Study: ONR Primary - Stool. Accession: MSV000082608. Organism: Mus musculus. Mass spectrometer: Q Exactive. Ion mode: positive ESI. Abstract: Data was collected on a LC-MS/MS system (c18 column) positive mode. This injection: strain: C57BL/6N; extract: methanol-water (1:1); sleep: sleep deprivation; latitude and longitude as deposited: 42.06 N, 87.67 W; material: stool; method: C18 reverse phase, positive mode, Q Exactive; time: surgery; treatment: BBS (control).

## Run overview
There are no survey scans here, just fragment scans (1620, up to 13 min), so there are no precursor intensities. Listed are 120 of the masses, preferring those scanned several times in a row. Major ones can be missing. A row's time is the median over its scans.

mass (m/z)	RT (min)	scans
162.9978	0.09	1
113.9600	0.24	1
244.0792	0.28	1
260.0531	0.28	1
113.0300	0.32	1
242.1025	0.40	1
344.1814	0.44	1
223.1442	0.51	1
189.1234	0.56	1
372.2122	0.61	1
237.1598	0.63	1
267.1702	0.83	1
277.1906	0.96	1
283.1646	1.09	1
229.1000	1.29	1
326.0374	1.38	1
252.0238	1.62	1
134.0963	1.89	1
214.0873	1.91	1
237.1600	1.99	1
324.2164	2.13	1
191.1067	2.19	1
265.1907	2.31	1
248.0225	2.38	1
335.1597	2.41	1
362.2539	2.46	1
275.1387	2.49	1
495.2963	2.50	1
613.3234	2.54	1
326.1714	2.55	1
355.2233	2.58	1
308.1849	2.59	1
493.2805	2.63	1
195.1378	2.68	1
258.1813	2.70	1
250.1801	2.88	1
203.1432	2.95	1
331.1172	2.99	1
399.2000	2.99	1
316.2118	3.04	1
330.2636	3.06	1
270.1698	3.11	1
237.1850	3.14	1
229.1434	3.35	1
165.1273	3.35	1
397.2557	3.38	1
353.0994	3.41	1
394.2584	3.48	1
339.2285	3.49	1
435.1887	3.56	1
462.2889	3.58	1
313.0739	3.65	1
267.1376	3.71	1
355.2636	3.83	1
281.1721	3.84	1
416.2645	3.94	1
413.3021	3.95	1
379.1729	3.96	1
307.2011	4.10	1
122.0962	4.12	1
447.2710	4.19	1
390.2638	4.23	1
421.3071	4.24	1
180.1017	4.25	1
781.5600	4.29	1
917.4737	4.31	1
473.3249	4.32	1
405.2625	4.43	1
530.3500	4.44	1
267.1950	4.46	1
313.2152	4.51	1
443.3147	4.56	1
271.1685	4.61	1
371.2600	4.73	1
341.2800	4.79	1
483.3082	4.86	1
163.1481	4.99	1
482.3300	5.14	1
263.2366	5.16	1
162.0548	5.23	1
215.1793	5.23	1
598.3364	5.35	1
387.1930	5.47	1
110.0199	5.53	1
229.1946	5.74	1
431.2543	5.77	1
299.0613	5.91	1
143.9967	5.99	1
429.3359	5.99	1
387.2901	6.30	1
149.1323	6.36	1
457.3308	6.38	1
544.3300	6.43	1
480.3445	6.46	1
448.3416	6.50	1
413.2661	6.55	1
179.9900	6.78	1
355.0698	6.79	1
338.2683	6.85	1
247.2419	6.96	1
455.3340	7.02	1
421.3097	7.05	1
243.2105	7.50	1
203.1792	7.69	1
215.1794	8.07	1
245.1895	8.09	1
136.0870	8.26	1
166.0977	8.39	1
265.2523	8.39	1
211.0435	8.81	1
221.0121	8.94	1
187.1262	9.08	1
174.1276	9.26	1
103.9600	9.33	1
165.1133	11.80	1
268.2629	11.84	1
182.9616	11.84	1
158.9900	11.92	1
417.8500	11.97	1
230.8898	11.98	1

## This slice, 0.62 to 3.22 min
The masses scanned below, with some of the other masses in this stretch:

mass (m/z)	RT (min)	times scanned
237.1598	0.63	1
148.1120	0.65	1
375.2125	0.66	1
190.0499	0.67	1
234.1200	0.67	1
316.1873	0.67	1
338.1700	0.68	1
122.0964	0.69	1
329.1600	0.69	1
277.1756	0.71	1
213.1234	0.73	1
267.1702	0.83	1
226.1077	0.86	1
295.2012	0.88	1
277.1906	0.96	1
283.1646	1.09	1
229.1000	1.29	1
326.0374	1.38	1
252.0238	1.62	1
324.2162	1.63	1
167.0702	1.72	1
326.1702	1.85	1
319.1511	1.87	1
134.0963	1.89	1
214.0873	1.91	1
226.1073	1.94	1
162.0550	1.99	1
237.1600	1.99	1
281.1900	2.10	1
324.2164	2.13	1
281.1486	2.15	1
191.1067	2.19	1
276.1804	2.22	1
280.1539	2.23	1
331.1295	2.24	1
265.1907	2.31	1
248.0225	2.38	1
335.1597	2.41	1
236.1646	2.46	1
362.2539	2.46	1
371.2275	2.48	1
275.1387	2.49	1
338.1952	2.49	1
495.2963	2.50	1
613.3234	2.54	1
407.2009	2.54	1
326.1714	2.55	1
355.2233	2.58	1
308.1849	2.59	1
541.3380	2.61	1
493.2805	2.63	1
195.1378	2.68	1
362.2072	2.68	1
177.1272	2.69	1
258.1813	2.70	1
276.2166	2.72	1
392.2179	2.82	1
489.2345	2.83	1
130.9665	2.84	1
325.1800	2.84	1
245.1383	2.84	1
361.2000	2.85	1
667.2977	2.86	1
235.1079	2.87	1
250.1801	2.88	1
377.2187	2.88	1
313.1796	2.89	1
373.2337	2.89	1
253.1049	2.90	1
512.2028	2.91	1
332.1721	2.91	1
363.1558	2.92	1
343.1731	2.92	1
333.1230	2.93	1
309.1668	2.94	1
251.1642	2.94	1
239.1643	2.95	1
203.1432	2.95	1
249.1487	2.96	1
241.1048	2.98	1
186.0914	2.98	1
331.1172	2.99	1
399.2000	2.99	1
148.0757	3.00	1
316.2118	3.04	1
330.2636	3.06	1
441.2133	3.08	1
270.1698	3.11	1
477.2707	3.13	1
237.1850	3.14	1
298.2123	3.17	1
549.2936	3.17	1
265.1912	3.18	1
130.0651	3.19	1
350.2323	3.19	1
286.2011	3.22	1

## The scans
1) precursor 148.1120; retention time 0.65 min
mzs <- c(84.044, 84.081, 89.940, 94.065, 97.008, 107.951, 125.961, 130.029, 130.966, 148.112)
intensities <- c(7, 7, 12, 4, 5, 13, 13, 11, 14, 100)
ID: The ion is C10H14N+. Possibly formed in the source.

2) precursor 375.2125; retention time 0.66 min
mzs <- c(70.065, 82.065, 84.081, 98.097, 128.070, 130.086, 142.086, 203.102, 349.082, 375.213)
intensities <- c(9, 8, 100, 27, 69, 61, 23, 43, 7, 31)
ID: Best ion formula, uncertain: C17H31N2O7+. This ion alone may not settle the call.
Fragment ions:
- 70.065 C4H8N+
- 82.065 C5H8N+
- 84.081 C5H10N+
- 98.097 C6H12N+
- 128.070 C6H10NO2+
- 130.086 C6H12NO2+
- 142.086 C7H12NO2+
- 203.102 C8H15N2O4+
- 375.213 C17H31N2O7+ (precursor)

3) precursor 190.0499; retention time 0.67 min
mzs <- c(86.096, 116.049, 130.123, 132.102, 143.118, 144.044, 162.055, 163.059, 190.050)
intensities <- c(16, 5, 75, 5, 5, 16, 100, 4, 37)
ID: [M+H]+ of C10H7NO3; best candidate, uncertain: Kynurenic acid, O=C(O)c1cc(=O)c2ccccc2[nH]1. Likely class: Quinolines and derivatives.
Candidates for C10H7NO3 [M+H]+, with the chance of each:
- Kynurenic acid, O=C(O)c1cc(=O)c2ccccc2[nH]1, p=0.67
- 8-hydroxy-2-quinolinecarboxylic acid, O=C(O)c1ccc2cccc(O)c2n1, p=0.05
- 3-Hydroxyquinoline-2-carboxylic acid, O=C(O)c1nc2ccccc2cc1O, p=0.03
- something else, p=0.25
Fragment ions:
- 116.049 C8H6N+ (loss of C2H2O3)
- 144.044 C9H6NO+ (loss of CH2O2)
- 162.055 C9H8NO2+ (loss of CO)
- 190.050 C10H8NO3+ (precursor)

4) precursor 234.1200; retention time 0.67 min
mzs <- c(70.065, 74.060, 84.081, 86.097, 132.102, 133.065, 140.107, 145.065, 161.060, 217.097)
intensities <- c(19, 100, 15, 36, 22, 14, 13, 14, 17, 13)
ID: Small ions: 140.107 C8H14NO+, 132.102 C6H14NO2+, 86.097 C5H12N+, 84.081 C5H10N+, 74.060 C3H8NO+, 70.065 C4H8N+. No formula scored well. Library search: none.

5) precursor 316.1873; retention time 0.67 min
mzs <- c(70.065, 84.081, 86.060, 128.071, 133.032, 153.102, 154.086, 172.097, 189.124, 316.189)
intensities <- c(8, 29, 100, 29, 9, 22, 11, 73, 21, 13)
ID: Small ions: 172.097 C8H14NO3+, 154.086 C8H12NO2+, 153.102 C8H13N2O+, 128.071 C6H10NO2+, 86.060 C4H8NO+, 84.081 C5H10N+, 70.065 C4H8N+. Ranked ion formulas (unconfirmed): C14H26N3O5+, score 0.10. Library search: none.

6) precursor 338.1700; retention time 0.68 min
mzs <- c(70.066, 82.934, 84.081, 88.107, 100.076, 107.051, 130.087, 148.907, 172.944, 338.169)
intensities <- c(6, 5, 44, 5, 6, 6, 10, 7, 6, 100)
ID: C16H24N3O5+; most likely C16H23N3O5 as [M+H]+. No structure assigned. A better scan would help confirm this.
Fragment ions:
- 70.066 C4H8N+
- 84.081 C5H10N+
- 100.076 C5H10NO+
- 130.087 C6H12NO2+
- 338.169 C16H24N3O5+ (precursor)

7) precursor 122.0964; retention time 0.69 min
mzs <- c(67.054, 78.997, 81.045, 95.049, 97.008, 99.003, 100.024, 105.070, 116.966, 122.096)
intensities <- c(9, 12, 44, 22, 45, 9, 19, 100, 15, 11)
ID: The ion is C8H12N+.

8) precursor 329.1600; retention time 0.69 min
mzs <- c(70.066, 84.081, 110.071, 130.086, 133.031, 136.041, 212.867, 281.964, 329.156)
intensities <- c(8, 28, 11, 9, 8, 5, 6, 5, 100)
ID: Small ions: 130.086 C6H12NO2+, 110.071 C5H8N3+, 84.081 C5H10N+, 70.066 C4H8N+. Ranked ion formulas (unconfirmed): C17H21N4O3+, score 0.14. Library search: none.

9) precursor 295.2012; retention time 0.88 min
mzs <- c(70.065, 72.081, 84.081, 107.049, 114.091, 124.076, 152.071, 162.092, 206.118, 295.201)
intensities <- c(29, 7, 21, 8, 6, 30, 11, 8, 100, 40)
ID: C16H27N2O3+; most likely C16H26N2O3 as [M+H]+. No structure assigned.
Fragment ions:
- 70.065 C4H8N+
- 72.081 C4H10N+
- 84.081 C5H10N+
- 107.049 C7H7O+
- 114.091 C6H12NO+
- 124.076 C7H10NO+
- 152.071 C8H10NO2+
- 162.092 C10H12NO+
- 206.118 C12H16NO2+ (loss of C4H11NO)
- 295.201 C16H27N2O3+ (precursor)

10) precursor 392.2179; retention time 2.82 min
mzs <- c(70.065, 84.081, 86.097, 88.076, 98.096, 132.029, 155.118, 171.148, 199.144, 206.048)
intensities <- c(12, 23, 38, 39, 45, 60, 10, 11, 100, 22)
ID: C20H30N3O5+; most likely C20H29N3O5 as [M+H]+. No structure assigned. A better scan would help confirm this.
Candidates for C20H29N3O5 [M+H]+, with the chance of each:
- Tyr-Pro-Ile, CCC(C)C(NC(=O)C1CCCN1C(=O)C(N)Cc1ccc(O)cc1)C(=O)O, p=0.13
- Tyr-Pro-Leu, CC(C)CC(NC(=O)C1CCCN1C(=O)C(N)Cc1ccc(O)cc1)C(=O)O, p=0.13
- something else, p=0.74
Fragment ions:
- 70.065 C4H8N+
- 84.081 C5H10N+
- 86.097 C5H12N+
- 88.076 C4H10NO+
- 98.096 C6H12N+
- 132.029 C4H6NO4+
- 155.118 C8H15N2O+
- 171.148 C9H19N2O+
- 199.144 C10H19N2O2+

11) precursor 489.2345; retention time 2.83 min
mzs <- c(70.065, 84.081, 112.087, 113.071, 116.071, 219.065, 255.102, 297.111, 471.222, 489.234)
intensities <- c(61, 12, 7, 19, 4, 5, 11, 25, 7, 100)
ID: Small ions: 116.071 C5H10NO2+, 113.071 C5H9N2O+, 84.081 C5H10N+, 70.065 C4H8N+. Ranked ion formulas (unconfirmed): C24H33N4O7+, score 0.23. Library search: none.

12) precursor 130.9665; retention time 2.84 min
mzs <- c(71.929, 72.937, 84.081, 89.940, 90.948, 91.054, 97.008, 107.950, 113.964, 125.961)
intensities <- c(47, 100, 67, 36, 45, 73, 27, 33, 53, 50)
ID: Likely inorganic or metal-containing ion.

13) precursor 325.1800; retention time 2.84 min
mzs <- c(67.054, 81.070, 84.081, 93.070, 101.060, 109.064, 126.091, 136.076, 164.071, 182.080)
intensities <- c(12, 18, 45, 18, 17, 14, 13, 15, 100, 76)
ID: Small ions: 136.076 C8H10NO+, 126.091 C7H12NO+, 101.060 C5H9O2+, 93.070 C7H9+, 84.081 C5H10N+, 81.070 C6H9+, 67.054 C5H7+. No formula scored well. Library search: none.

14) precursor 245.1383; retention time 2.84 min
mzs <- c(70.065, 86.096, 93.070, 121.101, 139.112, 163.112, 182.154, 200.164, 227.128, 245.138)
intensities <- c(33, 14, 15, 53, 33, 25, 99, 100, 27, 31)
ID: Neutral losses: H2O to 227.128. Small ions: 139.112 C9H15O+, 121.101 C9H13+, 93.070 C7H9+, 86.096 C5H12N+, 70.065 C4H8N+. No formula scored well. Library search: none.

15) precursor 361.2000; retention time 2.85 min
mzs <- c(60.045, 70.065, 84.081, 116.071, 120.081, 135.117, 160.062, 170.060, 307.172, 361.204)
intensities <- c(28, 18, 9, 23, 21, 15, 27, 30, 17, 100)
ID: Small ions: 160.062 C7H6N5+, 135.117 C10H15+, 120.081 C8H10N+, 116.071 C5H10NO2+, 84.081 C5H10N+, 70.065 C4H8N+, 60.045 C2H6NO+. No formula scored well. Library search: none.

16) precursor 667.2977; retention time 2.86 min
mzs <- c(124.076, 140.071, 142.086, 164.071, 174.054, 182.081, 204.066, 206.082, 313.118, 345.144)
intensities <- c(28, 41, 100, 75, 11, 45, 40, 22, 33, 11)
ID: Small ions: 142.086 C7H12NO2+, 140.071 C7H10NO2+, 124.076 C7H10NO+. Ranked ion formulas (unconfirmed): C37H44N2NaO8+, score 0.16. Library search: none.

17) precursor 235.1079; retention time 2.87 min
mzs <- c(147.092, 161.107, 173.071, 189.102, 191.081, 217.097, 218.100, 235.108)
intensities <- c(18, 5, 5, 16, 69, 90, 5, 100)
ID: [M+H]+ of C12H14N2O3; best candidate, uncertain: 4-(2-hydroxyethyl)-6,7-dimethyl-1H-quinoxaline-2,3-dione, Cc1cc2[nH]c(=O)c(=O)n(CCO)c2cc1C.
Candidates for C12H14N2O3 [M+H]+, with the chance of each:
- 4-(2-hydroxyethyl)-6,7-dimethyl-1H-quinoxaline-2,3-dione, Cc1cc2[nH]c(=O)c(=O)n(CCO)c2cc1C, p=0.56
- something else, p=0.44
Fragment ions:
- 147.092 C9H11N2+ (loss of C3H4O3)
- 161.107 C10H13N2+ (loss of C2H2O3)
- 173.071 C10H9N2O+ (loss of C2H6O2)
- 189.102 C11H13N2O+ (loss of CH2O2)
- 191.081 C10H11N2O2+ (loss of C2H4O)
- 217.097 C12H13N2O2+ (loss of H2O)
- 235.108 C12H15N2O3+ (precursor)

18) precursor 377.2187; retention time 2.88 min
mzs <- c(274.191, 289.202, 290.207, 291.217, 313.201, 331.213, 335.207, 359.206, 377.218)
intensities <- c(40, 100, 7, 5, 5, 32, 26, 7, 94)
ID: Neutral losses: C2H2O to 335.207, CH2O2 to 331.213. Ranked ion formulas (unconfirmed): C19H29N4O4+, score 0.74. The first would be C19H28N4O4 as [M+H]+. Assuming C19H29N4O4+: assigned product ions: 335.207 C17H27N4O3+, 331.213 C18H27N4O2+, 313.201 C18H25N4O+, 291.217 C16H27N4O+, 289.202 C16H25N4O+, 274.191 C16H24N3O+. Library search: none.

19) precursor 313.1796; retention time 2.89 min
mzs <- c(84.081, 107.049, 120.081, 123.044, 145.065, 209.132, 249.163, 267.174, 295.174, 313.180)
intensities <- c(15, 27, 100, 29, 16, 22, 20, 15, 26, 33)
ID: Neutral losses: CH2O2 to 267.174, CH2O2 + H2O to 249.163. Small ions: 123.044 C7H7O2+, 120.081 C8H10N+, 107.049 C7H7O+, 84.081 C5H10N+. No formula scored well. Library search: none.

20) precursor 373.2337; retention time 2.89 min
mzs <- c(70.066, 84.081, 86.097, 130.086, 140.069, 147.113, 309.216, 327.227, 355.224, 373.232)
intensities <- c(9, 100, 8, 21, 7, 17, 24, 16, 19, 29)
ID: C18H33N2O6+; most likely C18H32N2O6 as [M+H]+. No structure assigned. Likely class: Carboxylic acids and derivatives.
Fragment ions:
- 70.066 C4H8N+
- 84.081 C5H10N+
- 86.097 C5H12N+
- 130.086 C6H12NO2+
- 147.113 C6H15N2O2+
- 309.216 C17H29N2O3+ (loss of CH2O2 + H2O)
- 327.227 C17H31N2O4+ (loss of CH2O2)
- 355.224 C18H31N2O5+ (loss of H2O)
- 373.232 C18H33N2O6+ (precursor)

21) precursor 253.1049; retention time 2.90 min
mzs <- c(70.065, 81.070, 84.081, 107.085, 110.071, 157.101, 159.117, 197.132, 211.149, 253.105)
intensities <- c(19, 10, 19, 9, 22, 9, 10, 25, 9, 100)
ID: Small ions: 110.071 C5H8N3+, 107.085 C8H11+, 84.081 C5H10N+, 81.070 C6H9+, 70.065 C4H8N+. No formula scored well. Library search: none.

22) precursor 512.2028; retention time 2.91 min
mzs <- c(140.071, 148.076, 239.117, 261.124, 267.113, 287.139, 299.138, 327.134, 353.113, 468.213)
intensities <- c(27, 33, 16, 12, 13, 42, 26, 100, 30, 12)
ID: Best ion formula, uncertain: C26H30N3O8+.
Fragment ions:
- 140.071 C7H10NO2+
- 148.076 C9H10NO+
- 239.117 C15H15N2O+
- 261.124 C14H17N2O3+
- 267.113 C16H15N2O2+
- 287.139 C16H19N2O3+
- 299.138 C17H19N2O3+
- 327.134 C18H19N2O4+
- 353.113 C19H17N2O5+
- 468.213 C25H30N3O6+ (loss of CO2)

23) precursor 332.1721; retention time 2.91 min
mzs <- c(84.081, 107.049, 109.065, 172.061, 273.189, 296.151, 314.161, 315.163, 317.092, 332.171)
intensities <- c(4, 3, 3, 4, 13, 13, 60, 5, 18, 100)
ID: Neutral losses: H2O to 314.161, 2 H2O to 296.151. Small ions: 84.081 C5H10N+. No formula scored well. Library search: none.

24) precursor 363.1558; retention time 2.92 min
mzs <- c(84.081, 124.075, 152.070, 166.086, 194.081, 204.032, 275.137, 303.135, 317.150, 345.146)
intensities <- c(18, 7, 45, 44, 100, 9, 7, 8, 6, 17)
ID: Best ion formula, uncertain: C18H23N2O6+.
Fragment ions:
- 84.081 C5H10N+
- 124.075 C7H10NO+
- 152.070 C8H10NO2+
- 166.086 C9H12NO2+
- 194.081 C10H12NO3+
- 317.150 C17H21N2O4+ (loss of CH2O2)

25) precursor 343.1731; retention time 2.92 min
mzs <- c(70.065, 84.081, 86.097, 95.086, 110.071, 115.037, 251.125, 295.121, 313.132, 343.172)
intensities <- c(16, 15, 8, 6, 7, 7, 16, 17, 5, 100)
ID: Small ions: 110.071 C5H8N3+, 95.086 C7H11+, 86.097 C5H12N+, 84.081 C5H10N+, 70.065 C4H8N+. No formula scored well. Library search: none.

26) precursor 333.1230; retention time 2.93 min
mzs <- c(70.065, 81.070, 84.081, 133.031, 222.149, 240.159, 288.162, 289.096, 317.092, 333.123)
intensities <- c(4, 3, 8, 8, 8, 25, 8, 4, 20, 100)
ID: Best ion formula, uncertain: C20H17N2O3+. A better scan would help confirm this.

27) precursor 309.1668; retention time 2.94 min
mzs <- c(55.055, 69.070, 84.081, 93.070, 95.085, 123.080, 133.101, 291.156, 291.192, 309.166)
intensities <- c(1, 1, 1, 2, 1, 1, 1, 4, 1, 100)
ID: Neutral losses: H2O to 291.156. Small ions: 133.101 C10H13+, 123.080 C8H11O+, 95.085 C7H11+, 93.070 C7H9+, 84.081 C5H10N+, 69.070 C5H9+, 55.055 C4H7+. No formula scored well. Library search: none.

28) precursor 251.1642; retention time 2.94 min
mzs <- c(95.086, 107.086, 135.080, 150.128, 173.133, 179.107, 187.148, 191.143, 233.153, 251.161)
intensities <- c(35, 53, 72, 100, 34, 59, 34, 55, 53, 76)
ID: C15H23O3+; most likely C15H22O3 as [M+H]+. No structure assigned.
Fragment ions:
- 95.086 C7H11+
- 107.086 C8H11+
- 135.080 C9H11O+
- 173.133 C13H17+ (loss of C2H6O3)
- 179.107 C11H15O2+ (loss of C4H8O)
- 187.148 C14H19+ (loss of CH2O2 + H2O)
- 191.143 C13H19O+ (loss of C2H4O2)
- 233.153 C15H21O2+ (loss of H2O)

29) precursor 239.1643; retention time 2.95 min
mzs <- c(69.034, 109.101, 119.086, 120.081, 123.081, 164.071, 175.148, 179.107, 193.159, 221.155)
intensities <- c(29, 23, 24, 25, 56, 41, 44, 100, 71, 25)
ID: Neutral losses: H2O to 221.155, CH2O2 to 193.159, CH2O2 + H2O to 175.148. Small ions: 123.081 C8H11O+, 119.086 C9H11+, 109.101 C8H13+, 69.034 C4H5O+. No formula scored well. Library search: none.

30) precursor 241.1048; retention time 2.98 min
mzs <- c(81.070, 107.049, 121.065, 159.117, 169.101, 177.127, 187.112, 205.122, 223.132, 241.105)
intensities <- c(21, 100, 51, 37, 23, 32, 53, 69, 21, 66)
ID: Best ion formula, uncertain: C10H18NaO5+. This ion alone may not settle the call.

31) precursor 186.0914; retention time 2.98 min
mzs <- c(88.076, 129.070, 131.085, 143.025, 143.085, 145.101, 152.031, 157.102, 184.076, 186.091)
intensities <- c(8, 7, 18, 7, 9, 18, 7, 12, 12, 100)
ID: Neutral losses: HNCO to 143.085. Small ions: 143.085 C11H11+, 131.085 C10H11+, 129.070 C10H9+. No formula scored well. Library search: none.

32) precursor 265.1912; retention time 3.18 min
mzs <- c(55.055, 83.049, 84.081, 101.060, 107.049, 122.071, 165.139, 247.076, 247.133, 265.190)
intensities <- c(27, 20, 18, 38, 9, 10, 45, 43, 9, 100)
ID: The ion is C15H25N2O2+. A better scan would help confirm this.
Candidates, with the chance of each:
- Ketobemidone, CCC(=O)C1(c2cccc(O)c2)CCN(C)CC1 as [M+NH4]+, p=0.19
- Methoxetamine, CCNC1(c2cccc(OC)c2)CCCCC1=O as [M+NH4]+, p=0.10
- Sophoranol, O=C1CCCC2C3CCCN4CCCC(O)(CN12)C34 as [M+H]+, p=0.04
- O=C1CCCC2(O)C3CCCN4CCCC(CN12)C34 as [M+H]+, p=0.04
- 6.beta.-Hydroxylupanine, O=C1CCCC2C3CC(C4CCCCN4C3)C(O)N12 as [M+H]+, p=0.04
- something else, p=0.59
Fragment ions:
- 55.055 C4H7+
- 83.049 C5H7O+
- 84.081 C5H10N+
- 101.060 C5H9O2+
- 107.049 C7H7O+
- 165.139 C10H17N2+
- 265.190 C15H25N2O2+ (precursor)

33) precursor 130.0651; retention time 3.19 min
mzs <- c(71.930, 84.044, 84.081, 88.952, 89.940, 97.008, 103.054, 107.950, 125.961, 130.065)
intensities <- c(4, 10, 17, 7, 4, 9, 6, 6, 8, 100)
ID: The ion is C9H8N+. A better scan would help confirm this.

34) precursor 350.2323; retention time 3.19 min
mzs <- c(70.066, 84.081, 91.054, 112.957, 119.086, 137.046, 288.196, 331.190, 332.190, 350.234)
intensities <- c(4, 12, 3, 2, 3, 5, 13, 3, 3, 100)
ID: Best ion formula, uncertain: C20H32NO4+.
Candidates, with the chance of each:
- CN(C(=O)OC(C)(C)C)C1(COCCCOCc2ccccc2)CC1 as [M+H]+, p=0.09
- Cc1ccc(O)cc1C12CCN(C)C(C)C1C(O)CC(OCCO)C2 as [M+H]+, p=0.06
- COC(CN(C)CC1C(=O)OC2CC3(C)CCCC4(CO4)C3CC21)OC as [M+H-H2O]+, p=0.04
- something else, p=0.81
Fragment ions:
- 70.066 C4H8N+
- 84.081 C5H10N+
- 91.054 C7H7+
- 119.086 C9H11+
- 288.196 C18H26NO2+ (loss of C2H6O2)
- 350.234 C20H32NO4+ (precursor)

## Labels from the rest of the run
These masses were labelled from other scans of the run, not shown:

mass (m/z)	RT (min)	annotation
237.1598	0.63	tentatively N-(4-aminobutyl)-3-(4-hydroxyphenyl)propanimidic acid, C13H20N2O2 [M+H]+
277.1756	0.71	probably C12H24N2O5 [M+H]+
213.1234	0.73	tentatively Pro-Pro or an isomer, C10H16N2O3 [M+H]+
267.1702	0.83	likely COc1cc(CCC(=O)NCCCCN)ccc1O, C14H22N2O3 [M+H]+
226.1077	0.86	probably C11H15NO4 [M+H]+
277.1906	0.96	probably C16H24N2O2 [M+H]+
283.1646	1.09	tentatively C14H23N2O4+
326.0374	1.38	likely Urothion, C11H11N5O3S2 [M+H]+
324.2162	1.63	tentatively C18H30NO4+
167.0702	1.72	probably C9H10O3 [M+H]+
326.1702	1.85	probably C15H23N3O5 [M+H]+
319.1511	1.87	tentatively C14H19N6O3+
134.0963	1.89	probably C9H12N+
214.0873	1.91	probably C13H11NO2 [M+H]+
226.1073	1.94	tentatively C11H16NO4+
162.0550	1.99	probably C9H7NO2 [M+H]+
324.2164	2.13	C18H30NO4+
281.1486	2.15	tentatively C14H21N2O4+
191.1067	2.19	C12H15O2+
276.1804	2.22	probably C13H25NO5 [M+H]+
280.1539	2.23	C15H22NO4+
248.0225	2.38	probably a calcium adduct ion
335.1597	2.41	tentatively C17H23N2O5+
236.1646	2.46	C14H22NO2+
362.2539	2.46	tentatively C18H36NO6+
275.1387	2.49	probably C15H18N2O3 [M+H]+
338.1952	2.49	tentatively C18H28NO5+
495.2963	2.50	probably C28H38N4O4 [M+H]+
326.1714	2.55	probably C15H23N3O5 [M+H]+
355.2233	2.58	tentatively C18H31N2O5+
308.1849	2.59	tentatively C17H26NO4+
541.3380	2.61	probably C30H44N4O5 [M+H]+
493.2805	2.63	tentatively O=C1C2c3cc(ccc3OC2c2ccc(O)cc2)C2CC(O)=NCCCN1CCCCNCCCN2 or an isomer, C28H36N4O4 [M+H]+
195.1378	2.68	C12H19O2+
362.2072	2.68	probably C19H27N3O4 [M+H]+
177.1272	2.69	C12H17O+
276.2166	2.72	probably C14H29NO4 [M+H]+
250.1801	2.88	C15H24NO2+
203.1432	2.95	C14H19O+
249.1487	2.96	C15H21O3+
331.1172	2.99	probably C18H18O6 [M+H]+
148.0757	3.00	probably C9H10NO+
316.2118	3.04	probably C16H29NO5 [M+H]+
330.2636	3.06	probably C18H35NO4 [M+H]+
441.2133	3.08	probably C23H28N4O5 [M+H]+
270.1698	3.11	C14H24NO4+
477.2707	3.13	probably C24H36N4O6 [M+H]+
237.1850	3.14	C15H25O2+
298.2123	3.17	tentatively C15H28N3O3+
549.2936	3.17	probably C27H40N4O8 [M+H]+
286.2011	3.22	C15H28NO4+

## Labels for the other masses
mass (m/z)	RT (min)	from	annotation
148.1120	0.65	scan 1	probably C10H14N+
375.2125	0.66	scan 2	tentatively C17H31N2O7+
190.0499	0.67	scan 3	tentatively Kynurenic acid, C10H7NO3 [M+H]+
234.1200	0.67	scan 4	unassigned
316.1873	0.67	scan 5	unassigned
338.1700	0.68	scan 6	probably C16H23N3O5 [M+H]+
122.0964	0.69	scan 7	probably C8H12N+
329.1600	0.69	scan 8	unassigned
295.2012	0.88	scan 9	probably C16H26N2O3 [M+H]+
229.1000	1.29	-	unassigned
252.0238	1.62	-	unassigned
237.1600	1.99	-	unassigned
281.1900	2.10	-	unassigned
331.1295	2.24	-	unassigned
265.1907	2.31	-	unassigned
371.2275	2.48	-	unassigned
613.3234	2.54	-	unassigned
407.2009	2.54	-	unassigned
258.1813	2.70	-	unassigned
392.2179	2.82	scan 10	probably C20H29N3O5 [M+H]+
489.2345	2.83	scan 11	unassigned
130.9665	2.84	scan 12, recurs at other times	probably an inorganic or metal-containing ion (perhaps background, or a peak's tail)
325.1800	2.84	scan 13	unassigned
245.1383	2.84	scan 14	unassigned
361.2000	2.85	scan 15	unassigned
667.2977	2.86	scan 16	unassigned
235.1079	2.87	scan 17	tentatively 4-(2-hydroxyethyl)-6,7-dimethyl-1H-quinoxaline-2,3-dione, C12H14N2O3 [M+H]+
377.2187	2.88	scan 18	unassigned
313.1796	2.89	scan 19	unassigned
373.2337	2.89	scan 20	probably C18H32N2O6 [M+H]+
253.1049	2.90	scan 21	unassigned
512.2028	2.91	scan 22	tentatively C26H30N3O8+
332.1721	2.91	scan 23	unassigned
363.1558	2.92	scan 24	tentatively C18H23N2O6+
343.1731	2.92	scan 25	unassigned
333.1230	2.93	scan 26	tentatively C20H17N2O3+
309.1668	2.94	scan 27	unassigned
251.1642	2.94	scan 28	probably C15H22O3 [M+H]+
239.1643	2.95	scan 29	unassigned
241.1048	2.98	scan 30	tentatively C10H18NaO5+
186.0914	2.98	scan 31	unassigned
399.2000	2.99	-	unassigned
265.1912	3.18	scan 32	probably C15H25N2O2+
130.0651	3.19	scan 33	probably C9H8N+
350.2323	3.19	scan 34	tentatively C20H32NO4+